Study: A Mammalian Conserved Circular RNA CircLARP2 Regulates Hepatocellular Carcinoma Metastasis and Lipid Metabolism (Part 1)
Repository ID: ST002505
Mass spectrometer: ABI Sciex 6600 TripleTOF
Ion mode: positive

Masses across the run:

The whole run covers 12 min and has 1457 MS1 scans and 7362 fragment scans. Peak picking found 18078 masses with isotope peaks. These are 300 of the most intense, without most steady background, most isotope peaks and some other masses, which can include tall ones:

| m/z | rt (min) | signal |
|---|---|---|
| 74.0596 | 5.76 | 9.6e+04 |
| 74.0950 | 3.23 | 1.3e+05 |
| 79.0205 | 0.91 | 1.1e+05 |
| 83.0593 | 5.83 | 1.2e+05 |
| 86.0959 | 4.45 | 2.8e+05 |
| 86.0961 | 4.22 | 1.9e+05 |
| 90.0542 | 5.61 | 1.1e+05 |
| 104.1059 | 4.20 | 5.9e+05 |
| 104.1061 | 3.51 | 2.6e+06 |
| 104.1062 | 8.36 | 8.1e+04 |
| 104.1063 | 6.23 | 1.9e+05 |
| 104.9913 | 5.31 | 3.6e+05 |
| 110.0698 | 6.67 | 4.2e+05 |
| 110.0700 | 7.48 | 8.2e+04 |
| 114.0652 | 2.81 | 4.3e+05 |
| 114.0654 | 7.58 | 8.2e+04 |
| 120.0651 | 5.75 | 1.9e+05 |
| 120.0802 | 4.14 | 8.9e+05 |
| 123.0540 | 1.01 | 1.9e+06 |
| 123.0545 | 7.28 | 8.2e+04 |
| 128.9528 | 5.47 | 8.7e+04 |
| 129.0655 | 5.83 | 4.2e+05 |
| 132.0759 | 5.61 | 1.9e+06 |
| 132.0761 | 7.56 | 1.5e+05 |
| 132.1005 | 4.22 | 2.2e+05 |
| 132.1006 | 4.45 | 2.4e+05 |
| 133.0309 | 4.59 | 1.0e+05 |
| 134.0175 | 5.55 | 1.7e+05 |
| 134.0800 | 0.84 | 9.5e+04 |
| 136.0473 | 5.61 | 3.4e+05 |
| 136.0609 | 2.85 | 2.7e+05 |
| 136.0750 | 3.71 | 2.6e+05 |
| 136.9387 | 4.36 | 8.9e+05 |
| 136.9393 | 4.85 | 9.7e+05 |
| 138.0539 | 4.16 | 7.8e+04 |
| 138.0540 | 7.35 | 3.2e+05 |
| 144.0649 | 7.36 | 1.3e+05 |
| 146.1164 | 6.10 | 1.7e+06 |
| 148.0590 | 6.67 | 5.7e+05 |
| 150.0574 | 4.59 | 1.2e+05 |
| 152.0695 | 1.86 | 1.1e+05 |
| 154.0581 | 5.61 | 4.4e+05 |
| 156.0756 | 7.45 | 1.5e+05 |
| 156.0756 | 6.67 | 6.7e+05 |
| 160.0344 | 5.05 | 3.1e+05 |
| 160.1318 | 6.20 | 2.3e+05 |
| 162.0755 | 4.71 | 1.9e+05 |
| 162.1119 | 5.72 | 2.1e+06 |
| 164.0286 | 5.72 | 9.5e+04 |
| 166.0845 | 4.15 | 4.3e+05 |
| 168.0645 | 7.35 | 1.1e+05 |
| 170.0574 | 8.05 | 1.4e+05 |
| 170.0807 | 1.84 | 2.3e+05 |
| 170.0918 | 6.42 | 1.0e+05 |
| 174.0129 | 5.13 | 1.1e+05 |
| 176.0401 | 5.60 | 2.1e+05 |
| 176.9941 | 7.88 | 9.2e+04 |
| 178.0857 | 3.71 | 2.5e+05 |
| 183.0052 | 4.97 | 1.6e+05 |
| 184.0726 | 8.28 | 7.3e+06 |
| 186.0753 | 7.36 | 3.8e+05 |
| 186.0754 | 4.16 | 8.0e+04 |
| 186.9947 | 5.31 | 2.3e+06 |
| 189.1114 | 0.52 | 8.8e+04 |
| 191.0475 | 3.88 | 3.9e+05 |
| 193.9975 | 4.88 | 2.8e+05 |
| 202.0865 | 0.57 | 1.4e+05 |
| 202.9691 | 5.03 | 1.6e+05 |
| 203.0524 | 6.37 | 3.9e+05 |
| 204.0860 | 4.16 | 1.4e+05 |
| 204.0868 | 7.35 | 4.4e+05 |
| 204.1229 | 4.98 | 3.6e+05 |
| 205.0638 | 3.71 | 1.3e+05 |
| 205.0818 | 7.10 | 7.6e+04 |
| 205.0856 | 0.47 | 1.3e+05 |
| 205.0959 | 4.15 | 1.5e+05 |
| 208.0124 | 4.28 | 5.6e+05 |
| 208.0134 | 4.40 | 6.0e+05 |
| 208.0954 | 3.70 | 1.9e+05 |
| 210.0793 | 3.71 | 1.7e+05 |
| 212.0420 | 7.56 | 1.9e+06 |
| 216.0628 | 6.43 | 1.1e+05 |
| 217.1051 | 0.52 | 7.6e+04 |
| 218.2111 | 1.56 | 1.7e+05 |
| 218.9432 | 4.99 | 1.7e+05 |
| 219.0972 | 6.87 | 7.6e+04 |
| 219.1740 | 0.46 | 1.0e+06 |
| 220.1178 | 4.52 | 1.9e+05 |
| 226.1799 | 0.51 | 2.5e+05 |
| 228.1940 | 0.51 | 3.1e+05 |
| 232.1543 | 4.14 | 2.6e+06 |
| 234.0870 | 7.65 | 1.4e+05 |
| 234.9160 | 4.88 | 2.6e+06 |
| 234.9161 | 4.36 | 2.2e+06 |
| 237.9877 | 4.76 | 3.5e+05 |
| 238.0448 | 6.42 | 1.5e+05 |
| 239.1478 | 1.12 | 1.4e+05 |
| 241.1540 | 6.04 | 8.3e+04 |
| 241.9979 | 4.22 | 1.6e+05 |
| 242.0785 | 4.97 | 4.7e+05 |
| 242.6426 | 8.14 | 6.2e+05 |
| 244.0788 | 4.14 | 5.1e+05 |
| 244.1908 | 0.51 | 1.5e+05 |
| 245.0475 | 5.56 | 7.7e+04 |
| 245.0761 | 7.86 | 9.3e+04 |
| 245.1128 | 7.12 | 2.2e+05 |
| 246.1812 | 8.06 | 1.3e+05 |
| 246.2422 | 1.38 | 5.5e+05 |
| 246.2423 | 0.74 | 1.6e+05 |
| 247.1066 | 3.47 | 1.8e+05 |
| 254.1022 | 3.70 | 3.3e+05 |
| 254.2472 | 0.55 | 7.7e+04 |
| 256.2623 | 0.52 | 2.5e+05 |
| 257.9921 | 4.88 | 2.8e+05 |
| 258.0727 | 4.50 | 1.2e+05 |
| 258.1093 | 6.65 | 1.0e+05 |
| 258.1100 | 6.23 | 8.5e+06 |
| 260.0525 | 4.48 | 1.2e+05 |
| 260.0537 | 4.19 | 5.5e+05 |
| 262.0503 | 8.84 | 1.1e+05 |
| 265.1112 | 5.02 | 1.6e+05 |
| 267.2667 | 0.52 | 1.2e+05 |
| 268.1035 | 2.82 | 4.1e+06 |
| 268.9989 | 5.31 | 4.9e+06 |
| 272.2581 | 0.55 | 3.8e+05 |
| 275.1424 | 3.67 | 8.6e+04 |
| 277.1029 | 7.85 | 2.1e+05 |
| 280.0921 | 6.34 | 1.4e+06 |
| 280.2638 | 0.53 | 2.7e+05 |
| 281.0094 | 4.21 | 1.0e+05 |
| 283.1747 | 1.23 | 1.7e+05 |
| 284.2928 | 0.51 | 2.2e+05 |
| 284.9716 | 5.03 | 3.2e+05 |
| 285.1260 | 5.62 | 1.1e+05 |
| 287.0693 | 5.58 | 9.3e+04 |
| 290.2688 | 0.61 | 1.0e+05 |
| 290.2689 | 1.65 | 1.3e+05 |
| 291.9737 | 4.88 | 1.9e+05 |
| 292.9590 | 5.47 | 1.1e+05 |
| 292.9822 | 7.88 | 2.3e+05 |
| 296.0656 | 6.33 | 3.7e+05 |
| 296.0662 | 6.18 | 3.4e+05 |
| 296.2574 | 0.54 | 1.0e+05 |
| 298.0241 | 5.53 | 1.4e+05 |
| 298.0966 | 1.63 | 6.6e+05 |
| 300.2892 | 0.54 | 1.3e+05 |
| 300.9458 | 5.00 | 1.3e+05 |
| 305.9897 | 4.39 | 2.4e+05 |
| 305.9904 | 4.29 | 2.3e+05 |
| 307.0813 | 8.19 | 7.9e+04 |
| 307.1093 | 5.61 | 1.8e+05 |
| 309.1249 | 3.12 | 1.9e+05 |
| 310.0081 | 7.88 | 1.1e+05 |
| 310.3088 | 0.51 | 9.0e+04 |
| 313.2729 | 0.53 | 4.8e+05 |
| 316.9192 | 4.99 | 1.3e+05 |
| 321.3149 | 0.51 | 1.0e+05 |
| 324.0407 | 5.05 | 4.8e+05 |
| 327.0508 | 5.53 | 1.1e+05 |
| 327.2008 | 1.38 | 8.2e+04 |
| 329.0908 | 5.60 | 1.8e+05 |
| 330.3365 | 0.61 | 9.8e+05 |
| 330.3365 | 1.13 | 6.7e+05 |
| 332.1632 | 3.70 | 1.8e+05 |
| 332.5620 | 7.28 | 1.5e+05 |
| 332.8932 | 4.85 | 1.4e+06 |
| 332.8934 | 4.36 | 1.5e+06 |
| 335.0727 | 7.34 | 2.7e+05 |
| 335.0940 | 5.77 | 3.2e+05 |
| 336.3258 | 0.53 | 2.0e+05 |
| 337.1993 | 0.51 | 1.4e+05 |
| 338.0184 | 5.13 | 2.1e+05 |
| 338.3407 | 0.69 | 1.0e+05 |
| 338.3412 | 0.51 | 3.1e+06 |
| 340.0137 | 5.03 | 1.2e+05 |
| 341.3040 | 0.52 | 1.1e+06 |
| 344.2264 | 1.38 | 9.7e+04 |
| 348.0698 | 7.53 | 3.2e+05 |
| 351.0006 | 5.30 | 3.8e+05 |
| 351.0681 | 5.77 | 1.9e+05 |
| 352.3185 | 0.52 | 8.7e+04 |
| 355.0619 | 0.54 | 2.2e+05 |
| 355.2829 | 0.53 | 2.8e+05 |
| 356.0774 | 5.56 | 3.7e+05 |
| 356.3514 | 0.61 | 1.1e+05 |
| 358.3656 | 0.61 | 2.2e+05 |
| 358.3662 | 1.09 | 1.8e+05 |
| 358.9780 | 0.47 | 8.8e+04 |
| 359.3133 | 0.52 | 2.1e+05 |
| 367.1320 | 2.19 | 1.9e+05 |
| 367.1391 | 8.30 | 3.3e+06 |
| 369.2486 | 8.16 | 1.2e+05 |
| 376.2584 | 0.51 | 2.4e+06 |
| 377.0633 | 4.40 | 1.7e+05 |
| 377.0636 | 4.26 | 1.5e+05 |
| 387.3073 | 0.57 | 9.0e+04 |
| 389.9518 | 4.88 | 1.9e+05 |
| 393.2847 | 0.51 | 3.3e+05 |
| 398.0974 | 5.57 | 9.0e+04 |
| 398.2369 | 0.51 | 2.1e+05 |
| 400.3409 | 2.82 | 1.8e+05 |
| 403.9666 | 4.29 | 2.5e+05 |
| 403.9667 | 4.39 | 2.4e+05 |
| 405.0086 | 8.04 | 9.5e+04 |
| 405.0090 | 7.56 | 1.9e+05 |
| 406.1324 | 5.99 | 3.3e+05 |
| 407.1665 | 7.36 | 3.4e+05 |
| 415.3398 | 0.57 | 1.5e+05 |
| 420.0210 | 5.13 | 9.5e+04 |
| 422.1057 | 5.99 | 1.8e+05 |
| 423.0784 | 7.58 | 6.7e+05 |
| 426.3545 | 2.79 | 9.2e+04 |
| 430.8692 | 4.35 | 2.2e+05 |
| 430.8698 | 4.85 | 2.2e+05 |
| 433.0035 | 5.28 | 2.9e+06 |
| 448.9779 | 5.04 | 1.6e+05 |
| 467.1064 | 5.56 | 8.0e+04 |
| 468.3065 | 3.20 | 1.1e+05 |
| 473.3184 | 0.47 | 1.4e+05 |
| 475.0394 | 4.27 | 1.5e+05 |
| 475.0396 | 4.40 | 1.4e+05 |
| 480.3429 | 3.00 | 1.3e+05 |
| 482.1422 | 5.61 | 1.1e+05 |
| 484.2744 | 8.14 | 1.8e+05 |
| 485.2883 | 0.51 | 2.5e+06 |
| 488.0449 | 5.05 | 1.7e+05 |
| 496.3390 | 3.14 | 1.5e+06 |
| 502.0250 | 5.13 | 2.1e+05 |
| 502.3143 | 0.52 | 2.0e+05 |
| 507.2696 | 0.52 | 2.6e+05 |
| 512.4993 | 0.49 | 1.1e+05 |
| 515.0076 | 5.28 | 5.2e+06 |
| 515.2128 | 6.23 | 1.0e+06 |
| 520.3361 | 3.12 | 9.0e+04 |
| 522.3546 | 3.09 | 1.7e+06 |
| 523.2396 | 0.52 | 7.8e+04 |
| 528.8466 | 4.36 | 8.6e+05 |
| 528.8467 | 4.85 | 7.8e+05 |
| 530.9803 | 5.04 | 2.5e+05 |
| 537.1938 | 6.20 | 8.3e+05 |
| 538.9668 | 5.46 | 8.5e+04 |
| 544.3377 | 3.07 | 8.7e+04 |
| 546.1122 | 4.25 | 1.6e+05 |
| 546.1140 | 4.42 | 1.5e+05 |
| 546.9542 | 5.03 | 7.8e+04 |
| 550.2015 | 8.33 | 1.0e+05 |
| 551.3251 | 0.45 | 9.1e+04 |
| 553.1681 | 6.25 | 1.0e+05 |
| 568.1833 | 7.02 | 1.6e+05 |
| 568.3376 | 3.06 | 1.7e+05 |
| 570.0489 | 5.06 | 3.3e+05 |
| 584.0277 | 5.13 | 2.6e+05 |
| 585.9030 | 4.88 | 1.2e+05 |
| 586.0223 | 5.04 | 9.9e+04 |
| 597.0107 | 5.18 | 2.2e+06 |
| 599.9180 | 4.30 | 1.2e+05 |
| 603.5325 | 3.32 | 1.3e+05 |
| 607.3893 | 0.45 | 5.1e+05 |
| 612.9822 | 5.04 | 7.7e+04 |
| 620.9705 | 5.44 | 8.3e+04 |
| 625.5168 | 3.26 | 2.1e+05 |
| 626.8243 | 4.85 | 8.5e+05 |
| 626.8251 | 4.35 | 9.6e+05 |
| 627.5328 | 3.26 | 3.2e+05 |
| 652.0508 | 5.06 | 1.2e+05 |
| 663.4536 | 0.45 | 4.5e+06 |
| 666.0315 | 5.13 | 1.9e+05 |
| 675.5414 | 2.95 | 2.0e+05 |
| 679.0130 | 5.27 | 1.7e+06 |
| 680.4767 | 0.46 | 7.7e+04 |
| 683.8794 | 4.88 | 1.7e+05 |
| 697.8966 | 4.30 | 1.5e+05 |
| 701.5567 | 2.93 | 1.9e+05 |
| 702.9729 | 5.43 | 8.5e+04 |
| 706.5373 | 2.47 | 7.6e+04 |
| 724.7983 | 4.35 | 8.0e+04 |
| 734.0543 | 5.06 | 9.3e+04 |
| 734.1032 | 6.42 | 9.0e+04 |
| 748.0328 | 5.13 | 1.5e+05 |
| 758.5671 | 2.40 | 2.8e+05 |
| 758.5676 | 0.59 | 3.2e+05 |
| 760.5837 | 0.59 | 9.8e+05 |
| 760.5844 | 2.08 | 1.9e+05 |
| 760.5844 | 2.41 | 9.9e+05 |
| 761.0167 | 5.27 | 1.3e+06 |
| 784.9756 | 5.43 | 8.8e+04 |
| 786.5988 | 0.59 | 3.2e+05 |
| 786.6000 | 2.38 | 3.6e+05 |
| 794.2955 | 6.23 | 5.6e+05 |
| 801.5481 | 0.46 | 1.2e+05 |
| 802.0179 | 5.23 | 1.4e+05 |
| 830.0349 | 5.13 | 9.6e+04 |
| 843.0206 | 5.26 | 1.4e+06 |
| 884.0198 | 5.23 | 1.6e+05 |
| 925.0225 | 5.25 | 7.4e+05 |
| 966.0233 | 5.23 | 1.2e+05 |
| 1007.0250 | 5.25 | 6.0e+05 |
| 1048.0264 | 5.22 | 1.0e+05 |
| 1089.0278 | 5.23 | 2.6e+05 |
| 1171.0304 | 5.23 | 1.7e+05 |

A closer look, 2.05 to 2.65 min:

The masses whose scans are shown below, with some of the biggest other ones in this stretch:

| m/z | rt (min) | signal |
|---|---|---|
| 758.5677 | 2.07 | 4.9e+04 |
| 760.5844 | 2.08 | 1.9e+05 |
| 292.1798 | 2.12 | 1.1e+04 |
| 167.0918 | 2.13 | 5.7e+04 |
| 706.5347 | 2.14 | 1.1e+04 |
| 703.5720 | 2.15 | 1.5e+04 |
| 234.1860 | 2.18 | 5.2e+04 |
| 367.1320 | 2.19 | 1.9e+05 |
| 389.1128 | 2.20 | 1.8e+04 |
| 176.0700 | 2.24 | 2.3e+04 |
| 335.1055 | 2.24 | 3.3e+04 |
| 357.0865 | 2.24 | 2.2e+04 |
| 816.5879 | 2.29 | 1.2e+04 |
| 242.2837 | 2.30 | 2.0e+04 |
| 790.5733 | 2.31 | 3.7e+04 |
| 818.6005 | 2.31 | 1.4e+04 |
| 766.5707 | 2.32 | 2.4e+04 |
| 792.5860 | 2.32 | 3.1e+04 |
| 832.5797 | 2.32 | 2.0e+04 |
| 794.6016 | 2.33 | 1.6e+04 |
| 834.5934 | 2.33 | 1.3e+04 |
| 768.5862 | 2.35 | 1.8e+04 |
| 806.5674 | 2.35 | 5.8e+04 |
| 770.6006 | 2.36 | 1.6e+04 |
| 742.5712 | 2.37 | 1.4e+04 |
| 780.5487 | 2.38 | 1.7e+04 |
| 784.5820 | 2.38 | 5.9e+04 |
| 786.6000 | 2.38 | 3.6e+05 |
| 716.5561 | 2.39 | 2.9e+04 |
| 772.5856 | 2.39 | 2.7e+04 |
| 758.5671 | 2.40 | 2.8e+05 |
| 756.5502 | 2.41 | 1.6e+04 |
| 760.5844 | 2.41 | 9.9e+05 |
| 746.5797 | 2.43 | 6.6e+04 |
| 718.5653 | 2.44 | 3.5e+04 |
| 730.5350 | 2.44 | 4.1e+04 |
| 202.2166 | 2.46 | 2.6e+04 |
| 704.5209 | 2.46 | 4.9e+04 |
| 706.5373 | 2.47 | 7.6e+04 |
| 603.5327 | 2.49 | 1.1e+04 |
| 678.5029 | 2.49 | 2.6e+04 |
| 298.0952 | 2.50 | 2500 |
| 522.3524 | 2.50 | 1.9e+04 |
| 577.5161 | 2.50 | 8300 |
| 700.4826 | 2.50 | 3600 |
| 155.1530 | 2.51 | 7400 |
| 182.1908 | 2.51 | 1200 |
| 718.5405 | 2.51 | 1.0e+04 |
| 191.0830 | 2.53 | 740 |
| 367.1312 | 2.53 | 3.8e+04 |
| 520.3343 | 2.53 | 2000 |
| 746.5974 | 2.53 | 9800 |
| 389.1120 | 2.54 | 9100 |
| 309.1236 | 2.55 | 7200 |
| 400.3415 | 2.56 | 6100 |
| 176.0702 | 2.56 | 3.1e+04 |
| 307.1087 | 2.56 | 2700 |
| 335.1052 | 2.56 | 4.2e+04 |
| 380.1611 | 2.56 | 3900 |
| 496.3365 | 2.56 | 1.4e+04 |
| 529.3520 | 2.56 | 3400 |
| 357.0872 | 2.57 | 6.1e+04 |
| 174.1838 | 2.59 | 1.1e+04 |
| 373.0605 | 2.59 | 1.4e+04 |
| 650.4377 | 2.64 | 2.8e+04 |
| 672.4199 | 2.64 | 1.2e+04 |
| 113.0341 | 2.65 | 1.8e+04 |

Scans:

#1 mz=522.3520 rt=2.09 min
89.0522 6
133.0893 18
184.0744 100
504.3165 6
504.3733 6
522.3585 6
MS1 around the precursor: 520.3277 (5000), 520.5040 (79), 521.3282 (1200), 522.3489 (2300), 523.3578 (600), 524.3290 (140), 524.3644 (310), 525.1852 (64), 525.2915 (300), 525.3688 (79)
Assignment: Tentative composition C26H53NO7P+. Estimated probability 0.81.

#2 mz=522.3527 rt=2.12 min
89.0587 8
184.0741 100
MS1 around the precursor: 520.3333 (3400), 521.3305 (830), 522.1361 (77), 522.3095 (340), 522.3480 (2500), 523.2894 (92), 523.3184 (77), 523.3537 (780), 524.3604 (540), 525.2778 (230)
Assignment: Tentative composition C26H53NO7P+. Estimated probability 0.81.

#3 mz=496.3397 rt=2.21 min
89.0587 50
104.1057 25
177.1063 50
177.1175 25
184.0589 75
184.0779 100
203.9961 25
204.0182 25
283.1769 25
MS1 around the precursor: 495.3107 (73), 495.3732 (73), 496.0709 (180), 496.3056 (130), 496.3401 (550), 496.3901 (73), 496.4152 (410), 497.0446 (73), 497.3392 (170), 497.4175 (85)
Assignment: Tentative composition C24H51NO7P+. The spectrum may be mixed.

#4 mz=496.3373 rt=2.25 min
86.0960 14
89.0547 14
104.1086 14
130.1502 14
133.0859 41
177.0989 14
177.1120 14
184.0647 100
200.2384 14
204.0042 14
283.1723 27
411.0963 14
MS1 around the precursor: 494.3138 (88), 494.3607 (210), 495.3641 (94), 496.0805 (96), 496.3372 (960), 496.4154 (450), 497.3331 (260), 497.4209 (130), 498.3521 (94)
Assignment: Tentative composition C24H51NO7P+. This scan alone may not settle the call. Estimated probability 0.81.
Peak assignments: 86.0960 C5H12N+; 200.2384 C13H30N+

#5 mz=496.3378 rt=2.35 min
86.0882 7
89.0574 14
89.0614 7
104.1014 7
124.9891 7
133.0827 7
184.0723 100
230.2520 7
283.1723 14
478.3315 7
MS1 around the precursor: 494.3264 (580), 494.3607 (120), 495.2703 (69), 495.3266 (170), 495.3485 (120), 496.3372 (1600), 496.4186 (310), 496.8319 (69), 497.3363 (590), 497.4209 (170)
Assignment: Composition C24H51NO7P+; not identified further. Estimated probability 0.97. Likely class: Glycerophospholipids. This scan alone may not settle the call.
Peak assignments: 184.0723 C5H15NO4P+; 478.3315 C24H49NO6P+ loss of H2O

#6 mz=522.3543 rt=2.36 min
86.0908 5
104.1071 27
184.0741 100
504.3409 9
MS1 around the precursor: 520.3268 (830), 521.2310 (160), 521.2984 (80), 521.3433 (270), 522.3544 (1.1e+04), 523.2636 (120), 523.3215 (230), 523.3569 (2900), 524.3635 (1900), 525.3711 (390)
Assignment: lysophosphatidylcholine; LPC 18:1; C26H52NO7P; [M+H]+. The chain is known only by its carbons and double bonds.
Peak assignments: 104.1071 C5H14NO+; 504.3409 C26H51NO6P+ loss of H2O

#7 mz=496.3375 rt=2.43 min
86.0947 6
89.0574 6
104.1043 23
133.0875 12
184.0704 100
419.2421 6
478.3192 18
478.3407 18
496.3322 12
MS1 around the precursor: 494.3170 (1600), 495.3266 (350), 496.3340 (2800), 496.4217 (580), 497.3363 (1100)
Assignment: Composition C24H51NO7P+; not identified further. This scan alone may not settle the call.

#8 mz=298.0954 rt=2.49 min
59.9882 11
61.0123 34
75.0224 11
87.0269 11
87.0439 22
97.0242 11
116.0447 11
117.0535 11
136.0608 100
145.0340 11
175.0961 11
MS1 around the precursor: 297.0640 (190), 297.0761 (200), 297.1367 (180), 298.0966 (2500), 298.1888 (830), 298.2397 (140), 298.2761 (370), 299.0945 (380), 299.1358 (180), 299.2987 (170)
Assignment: [M+H]+ of C11H15N5O3S; probably 5'-methylthioadenosine, CSCC1OC(n2cnc3c(N)ncnc32)C(O)C1O or a near isomer. Estimated probability 0.72.
Candidates for C11H15N5O3S [M+H]+, with the chance of each: 5'-methylthioadenosine, CSCC1OC(n2cnc3c(N)ncnc32)C(O)C1O (42%); not listed (58%)
Peak assignments: 87.0269 C4H7S+; 87.0439 C4H7O2+; 116.0447 C3H6N3O2+; 117.0535 C5H9O3+; 136.0608 C5H6N5+; 175.0961 C9H11N4+

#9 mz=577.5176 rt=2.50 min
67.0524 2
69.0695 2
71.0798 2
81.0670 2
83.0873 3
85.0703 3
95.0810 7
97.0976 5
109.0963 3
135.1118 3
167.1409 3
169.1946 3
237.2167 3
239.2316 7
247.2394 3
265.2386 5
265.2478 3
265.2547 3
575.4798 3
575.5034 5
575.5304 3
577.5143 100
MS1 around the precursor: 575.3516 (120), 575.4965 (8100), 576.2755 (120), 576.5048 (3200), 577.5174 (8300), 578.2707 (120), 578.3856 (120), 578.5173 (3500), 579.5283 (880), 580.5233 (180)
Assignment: Tentative composition C37H69O4+.

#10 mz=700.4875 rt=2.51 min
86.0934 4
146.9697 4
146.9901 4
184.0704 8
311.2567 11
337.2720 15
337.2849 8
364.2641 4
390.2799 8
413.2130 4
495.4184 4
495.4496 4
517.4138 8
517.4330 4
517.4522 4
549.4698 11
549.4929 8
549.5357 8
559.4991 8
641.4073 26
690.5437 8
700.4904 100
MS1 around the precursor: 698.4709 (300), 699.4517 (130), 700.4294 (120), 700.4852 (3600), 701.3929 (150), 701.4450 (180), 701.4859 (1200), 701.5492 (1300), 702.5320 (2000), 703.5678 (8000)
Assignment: Tentative composition C36H72NNaO8P+. Estimated probability 0.70. Likely class: Glycerophospholipids.
Peak assignments: 390.2799 C20H41NO4P+; 549.4929 C35H65O4+; 700.4904 precursor

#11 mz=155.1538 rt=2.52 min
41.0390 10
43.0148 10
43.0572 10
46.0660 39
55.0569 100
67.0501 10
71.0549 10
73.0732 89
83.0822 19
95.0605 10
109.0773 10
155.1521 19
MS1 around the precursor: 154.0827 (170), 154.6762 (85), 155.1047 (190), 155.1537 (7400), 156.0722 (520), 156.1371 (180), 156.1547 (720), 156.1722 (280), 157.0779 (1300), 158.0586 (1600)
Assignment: Tentative composition C9H19N2+. Much of the strong signal is not assigned to this ion.

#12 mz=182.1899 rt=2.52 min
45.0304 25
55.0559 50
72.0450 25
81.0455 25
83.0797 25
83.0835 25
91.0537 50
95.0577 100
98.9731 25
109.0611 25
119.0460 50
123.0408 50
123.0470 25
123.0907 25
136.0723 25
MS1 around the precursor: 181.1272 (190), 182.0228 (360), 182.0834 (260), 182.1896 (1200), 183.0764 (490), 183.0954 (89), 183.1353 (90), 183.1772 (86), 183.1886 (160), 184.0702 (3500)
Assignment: Tentative composition C12H24N+. Much of the strong signal is not assigned to this ion.

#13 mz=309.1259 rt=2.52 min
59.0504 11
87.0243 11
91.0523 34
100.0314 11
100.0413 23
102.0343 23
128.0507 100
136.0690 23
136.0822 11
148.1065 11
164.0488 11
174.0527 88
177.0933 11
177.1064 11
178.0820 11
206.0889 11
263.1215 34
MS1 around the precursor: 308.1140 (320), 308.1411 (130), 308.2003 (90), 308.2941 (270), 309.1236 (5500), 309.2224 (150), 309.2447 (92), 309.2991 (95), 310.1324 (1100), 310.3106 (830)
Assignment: Likely benzylpenilloic acid, CC1(C)SC(CNC(=O)Cc2ccccc2)NC1C(=O)O (C15H20N2O3S, [M+H]+). Estimated probability 0.76. Likely class: Carboxylic acids and derivatives.
Candidates for C15H20N2O3S [M+H]+, with the chance of each: benzylpenilloic acid, CC1(C)SC(CNC(=O)Cc2ccccc2)NC1C(=O)O (76%); not listed (24%)
Peak assignments: 59.0504 C3H7O+; 102.0343 C7H4N+; 128.0507 C9H6N+; 177.0933 C8H17O2S+; 177.1064 C7H17N2OS+; 263.1215 C14H19N2OS+ loss of CH2O2

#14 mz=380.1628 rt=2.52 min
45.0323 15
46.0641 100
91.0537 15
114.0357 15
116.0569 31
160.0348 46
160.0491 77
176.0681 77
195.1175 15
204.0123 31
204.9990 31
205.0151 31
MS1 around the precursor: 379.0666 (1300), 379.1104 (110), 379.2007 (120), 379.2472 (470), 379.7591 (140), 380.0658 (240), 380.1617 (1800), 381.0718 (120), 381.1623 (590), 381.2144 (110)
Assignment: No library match. Tentative formulas, best first: C18H26N3O4S+, score 0.25. Fragments with one fitting formula: 46.0641 C2H8N+, 45.0323 C2H5O+.

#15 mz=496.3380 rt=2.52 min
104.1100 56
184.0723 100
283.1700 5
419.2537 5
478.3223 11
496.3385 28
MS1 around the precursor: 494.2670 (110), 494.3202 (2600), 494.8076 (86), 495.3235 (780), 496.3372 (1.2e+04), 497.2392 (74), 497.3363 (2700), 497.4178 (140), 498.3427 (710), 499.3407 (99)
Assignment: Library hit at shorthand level: LPC 16:0 | C24H50NO7P | [M+H]+. Branching and the place of the chain on the backbone are not determined. Class: lysophosphatidylcholine.
Peak assignments: 184.0723 C5H15NO4P+; 419.2537 C21H40O6P+; 496.3385 precursor

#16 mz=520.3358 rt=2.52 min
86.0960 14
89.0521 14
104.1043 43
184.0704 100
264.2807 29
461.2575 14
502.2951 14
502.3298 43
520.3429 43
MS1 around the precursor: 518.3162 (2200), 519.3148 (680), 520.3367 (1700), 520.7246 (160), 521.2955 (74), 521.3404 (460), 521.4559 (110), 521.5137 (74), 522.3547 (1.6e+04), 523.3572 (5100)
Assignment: Composition C26H51NO7P+; not identified further.

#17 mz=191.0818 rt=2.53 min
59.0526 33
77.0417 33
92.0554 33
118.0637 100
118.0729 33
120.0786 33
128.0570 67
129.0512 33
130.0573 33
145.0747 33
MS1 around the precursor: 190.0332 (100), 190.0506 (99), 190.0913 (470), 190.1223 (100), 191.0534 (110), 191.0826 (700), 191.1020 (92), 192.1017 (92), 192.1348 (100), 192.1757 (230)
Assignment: Tentative composition C10H11N2O2+.

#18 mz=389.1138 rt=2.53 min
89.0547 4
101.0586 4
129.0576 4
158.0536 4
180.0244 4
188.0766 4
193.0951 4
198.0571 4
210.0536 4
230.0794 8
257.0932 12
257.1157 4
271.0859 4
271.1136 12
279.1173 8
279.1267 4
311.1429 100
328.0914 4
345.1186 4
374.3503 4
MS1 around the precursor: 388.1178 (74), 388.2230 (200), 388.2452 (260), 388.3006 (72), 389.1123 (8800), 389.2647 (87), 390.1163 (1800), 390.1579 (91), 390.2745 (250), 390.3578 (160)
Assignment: Tentative composition C17H22N2NaO5S+. This scan alone may not settle the call. Much of the strong signal is not assigned to this ion.

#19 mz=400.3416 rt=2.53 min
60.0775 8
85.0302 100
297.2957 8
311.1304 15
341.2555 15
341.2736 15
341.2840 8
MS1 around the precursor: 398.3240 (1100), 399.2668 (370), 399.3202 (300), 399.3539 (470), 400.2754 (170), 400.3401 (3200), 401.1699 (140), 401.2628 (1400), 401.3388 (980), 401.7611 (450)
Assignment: Composition C23H46NO4+; not identified further. This scan alone may not settle the call. Much of the strong signal is not assigned to this ion.

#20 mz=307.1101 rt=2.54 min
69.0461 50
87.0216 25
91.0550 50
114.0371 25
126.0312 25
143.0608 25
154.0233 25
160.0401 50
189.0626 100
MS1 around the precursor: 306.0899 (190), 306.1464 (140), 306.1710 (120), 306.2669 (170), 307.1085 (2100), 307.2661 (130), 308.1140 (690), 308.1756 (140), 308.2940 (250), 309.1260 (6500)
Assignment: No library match. Formula: undetermined. Fragments with one fitting formula: 91.0550 C7H7+, 69.0461 C3H5N2+.

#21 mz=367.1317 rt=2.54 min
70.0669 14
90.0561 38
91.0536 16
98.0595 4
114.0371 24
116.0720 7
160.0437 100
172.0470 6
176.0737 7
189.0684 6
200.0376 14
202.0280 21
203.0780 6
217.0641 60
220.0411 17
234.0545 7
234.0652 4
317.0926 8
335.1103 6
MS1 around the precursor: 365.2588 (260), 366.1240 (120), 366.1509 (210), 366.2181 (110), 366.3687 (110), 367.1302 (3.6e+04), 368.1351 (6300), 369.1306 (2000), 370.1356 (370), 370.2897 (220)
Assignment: Tentatively COC(=O)C(NC(=O)Cc1ccccc1)C1NC(C(=O)O)C(C)(C)S1 or a related isomer (C17H22N2O5S, [M+H]+). Estimated probability 0.51.
Candidates for C17H22N2O5S [M+H]+, with the chance of each: COC(=O)C(NC(=O)Cc1ccccc1)C1NC(C(=O)O)C(C)(C)S1 (29%); not listed (71%)
Peak assignments: 90.0561 C3H8NO2+; 91.0536 C7H7+; 98.0595 C5H8NO+; 114.0371 C5H8NS+; 116.0720 C5H10NO2+; 160.0437 C6H10NO2S+; 176.0737 C7H14NO2S+; 200.0376 C8H10NO3S+; 234.0545 C15H8NO2+; 317.0926 C16H17N2O3S+

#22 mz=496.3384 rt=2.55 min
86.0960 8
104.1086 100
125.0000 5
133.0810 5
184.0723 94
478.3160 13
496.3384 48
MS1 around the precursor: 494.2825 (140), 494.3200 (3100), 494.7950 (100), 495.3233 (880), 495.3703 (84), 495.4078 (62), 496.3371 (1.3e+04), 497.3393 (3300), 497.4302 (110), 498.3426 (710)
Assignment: Composition C24H51NO7P+; not identified further. This scan alone may not settle the call.

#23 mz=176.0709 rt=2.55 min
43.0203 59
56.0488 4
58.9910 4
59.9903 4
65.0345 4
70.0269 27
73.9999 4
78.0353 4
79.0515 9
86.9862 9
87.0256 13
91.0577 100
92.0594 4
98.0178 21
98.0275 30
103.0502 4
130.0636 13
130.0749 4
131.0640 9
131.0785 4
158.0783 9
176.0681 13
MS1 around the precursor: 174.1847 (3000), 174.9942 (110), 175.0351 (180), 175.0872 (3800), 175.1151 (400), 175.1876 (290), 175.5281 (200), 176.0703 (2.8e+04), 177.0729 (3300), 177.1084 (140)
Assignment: Tentative composition C10H10NO2+. This scan alone may not settle the call. Much of the strong signal is not assigned to this ion.

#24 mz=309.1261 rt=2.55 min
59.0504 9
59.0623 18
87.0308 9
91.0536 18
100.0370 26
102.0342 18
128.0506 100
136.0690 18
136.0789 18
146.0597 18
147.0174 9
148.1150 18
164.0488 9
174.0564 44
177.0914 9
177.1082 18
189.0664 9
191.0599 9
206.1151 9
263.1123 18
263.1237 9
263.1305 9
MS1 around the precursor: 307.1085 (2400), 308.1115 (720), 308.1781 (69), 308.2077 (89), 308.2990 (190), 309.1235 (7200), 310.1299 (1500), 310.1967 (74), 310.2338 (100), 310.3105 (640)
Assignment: Likely benzylpenilloic acid, CC1(C)SC(CNC(=O)Cc2ccccc2)NC1C(=O)O (C15H20N2O3S, [M+H]+). Estimated probability 0.74. Likely class: Carboxylic acids and derivatives. This scan alone may not settle the call.
Candidates for C15H20N2O3S [M+H]+, with the chance of each: benzylpenilloic acid, CC1(C)SC(CNC(=O)Cc2ccccc2)NC1C(=O)O (74%); not listed (26%)
Peak assignments: 59.0504 C3H7O+; 91.0536 C7H7+ benzyl/tropylium; 102.0342 C7H4N+; 128.0506 C9H6N+; 136.0789 C5H14NOS+; 146.0597 C9H8NO+; 174.0564 C10H8NO2+; 177.0914 C11H13O2+; 189.0664 C10H9N2O2+; 191.0599 C13H7N2+; 263.1237 C14H19N2OS+ loss of CH2O2

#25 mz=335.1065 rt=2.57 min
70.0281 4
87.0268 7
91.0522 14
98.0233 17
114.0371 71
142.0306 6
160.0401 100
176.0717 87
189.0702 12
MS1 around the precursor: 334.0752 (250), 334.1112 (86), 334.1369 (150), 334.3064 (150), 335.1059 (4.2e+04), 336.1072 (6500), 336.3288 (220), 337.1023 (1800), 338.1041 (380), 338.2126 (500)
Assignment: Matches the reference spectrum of Penicillin G. Formula C16H18N2O4S, ion [M+H]+, structure CC1(C)SC2C(N=C(O)Cc3ccccc3)C(=O)N2C1C(=O)O. Compound class: Carboxylic acids and derivatives.
Peak assignments: 87.0268 C4H7S+; 98.0233 C4H4NO2+; 114.0371 C5H8NS+; 142.0306 C6H8NOS+; 160.0401 C9H6NO2+; 176.0717 C10H10NO2+

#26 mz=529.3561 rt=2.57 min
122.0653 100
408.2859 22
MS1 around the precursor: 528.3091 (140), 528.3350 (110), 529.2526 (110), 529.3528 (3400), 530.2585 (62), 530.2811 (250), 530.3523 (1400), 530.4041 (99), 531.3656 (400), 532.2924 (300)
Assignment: Tentative composition C30H49N4O2S+. This scan alone may not settle the call. Much of the strong signal is not assigned to this ion.

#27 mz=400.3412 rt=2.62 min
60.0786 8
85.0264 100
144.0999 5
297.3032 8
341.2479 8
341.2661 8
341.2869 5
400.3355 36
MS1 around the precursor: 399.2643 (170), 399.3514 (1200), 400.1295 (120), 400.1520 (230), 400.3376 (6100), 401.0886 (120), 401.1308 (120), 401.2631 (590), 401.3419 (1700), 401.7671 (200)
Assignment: Composition C23H46NO4+; not identified further. This scan alone may not settle the call. Much of the strong signal is not assigned to this ion.

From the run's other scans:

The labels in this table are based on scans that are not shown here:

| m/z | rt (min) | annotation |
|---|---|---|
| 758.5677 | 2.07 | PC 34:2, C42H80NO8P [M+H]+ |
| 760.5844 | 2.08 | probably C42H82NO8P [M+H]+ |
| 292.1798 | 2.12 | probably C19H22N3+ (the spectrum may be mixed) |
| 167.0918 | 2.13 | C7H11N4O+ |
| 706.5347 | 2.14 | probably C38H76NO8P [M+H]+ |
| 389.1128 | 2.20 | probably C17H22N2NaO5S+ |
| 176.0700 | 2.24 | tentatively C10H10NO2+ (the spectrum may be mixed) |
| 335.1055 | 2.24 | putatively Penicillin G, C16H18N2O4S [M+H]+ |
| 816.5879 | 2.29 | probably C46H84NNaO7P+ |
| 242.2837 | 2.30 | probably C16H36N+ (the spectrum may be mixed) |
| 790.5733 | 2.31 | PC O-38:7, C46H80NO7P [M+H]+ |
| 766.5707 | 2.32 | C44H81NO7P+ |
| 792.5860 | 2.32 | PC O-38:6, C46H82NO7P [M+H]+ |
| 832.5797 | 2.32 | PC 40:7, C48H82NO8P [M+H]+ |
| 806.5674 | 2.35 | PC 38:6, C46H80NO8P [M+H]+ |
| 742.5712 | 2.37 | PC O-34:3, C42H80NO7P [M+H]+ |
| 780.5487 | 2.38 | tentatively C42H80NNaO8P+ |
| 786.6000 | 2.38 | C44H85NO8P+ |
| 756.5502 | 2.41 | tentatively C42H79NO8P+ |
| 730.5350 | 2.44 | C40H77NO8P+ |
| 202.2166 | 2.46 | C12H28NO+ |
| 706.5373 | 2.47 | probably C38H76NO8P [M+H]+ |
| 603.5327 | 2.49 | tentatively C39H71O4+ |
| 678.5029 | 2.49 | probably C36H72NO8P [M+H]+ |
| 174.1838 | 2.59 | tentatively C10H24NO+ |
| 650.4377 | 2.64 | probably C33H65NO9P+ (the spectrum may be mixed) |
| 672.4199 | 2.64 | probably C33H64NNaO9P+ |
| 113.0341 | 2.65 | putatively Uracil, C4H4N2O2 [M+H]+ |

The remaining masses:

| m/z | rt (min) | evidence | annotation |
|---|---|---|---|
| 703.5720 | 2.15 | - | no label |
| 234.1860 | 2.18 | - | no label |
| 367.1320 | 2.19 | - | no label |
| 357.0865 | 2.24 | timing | probably [M+Na]+ of the molecule that gives 335.1055 (putatively Penicillin G) |
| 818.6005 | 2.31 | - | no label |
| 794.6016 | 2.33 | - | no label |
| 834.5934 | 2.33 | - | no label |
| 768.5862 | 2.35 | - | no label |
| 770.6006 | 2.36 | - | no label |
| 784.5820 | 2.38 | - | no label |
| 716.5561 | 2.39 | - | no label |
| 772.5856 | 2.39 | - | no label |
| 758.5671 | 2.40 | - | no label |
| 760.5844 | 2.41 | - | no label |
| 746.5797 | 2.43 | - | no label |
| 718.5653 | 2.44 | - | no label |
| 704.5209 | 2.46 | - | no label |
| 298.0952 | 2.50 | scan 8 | likely 5'-methylthioadenosine or an isomer, C11H15N5O3S [M+H]+ |
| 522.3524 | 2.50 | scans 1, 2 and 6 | LPC 18:1, C26H52NO7P [M+H]+ |
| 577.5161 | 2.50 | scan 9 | tentatively C37H69O4+ |
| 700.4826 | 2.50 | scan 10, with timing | probably [M+Na]+ of the molecule that gives 678.5029 (C36H72NO8P) |
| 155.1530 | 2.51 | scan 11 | tentatively C9H19N2+ (the spectrum may be mixed) |
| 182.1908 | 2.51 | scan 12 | tentatively C12H24N+ (the spectrum may be mixed) |
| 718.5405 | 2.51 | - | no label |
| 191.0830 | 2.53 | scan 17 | tentatively C10H11N2O2+ |
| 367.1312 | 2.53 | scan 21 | tentatively COC(=O)C(NC(=O)Cc1ccccc1)C1NC(C(=O)O)C(C)(C)S1 or an isomer, C17H22N2O5S [M+H]+ |
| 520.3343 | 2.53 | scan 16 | probably C26H51NO7P+ |
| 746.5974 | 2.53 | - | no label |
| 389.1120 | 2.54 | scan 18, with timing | probably [M+Na]+ of the molecule that gives 367.1312 (C17H22N2O5S) |
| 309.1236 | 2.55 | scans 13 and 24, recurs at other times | likely benzylpenilloic acid, C15H20N2O3S [M+H]+ (perhaps background, or a peak's tail) |
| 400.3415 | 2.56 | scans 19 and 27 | probably C23H46NO4+ (the spectrum may be mixed) |
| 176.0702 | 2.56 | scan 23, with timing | C10H10NO2+, probably an in-source fragment of the molecule that gives 335.1052 (putatively Penicillin G) |
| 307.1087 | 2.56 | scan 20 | no label |
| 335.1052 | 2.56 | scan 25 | putatively Penicillin G, C16H18N2O4S [M+H]+ |
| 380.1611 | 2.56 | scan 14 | no label |
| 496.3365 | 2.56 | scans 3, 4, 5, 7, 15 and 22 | putatively LPC 16:0, C24H50NO7P [M+H]+ |
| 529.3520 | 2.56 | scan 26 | tentatively C30H49N4O2S+ (the spectrum may be mixed) |
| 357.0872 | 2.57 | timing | probably [M+Na]+ of the molecule that gives 335.1052 (putatively Penicillin G) |
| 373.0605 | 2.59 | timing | probably [M+K]+ of the molecule that gives 335.1052 (putatively Penicillin G) |

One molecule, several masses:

- At 2.24 min, 2 masses probably come from one molecule, putatively Penicillin G (C16H18N2O4S): 335.1055 [M+H]+ and 357.0865 [M+Na]+.
- At 2.49 min, 2 masses probably come from one molecule, C36H72NO8P: 678.5029 [M+H]+ and 700.4826 [M+Na]+.
- At 2.53 min, 2 masses probably come from one molecule, tentatively COC(=O)C(NC(=O)Cc1ccccc1)C1NC(C(=O)O)C(C)(C)S1 or an isomer (C17H22N2O5S): 367.1312 [M+H]+ and 389.1120 [M+Na]+.
- At 2.56 min, 4 masses probably come from one molecule, putatively Penicillin G (C16H18N2O4S): 335.1052 [M+H]+, 357.0872 [M+Na]+, 373.0605 [M+K]+ and 176.0702 fragment.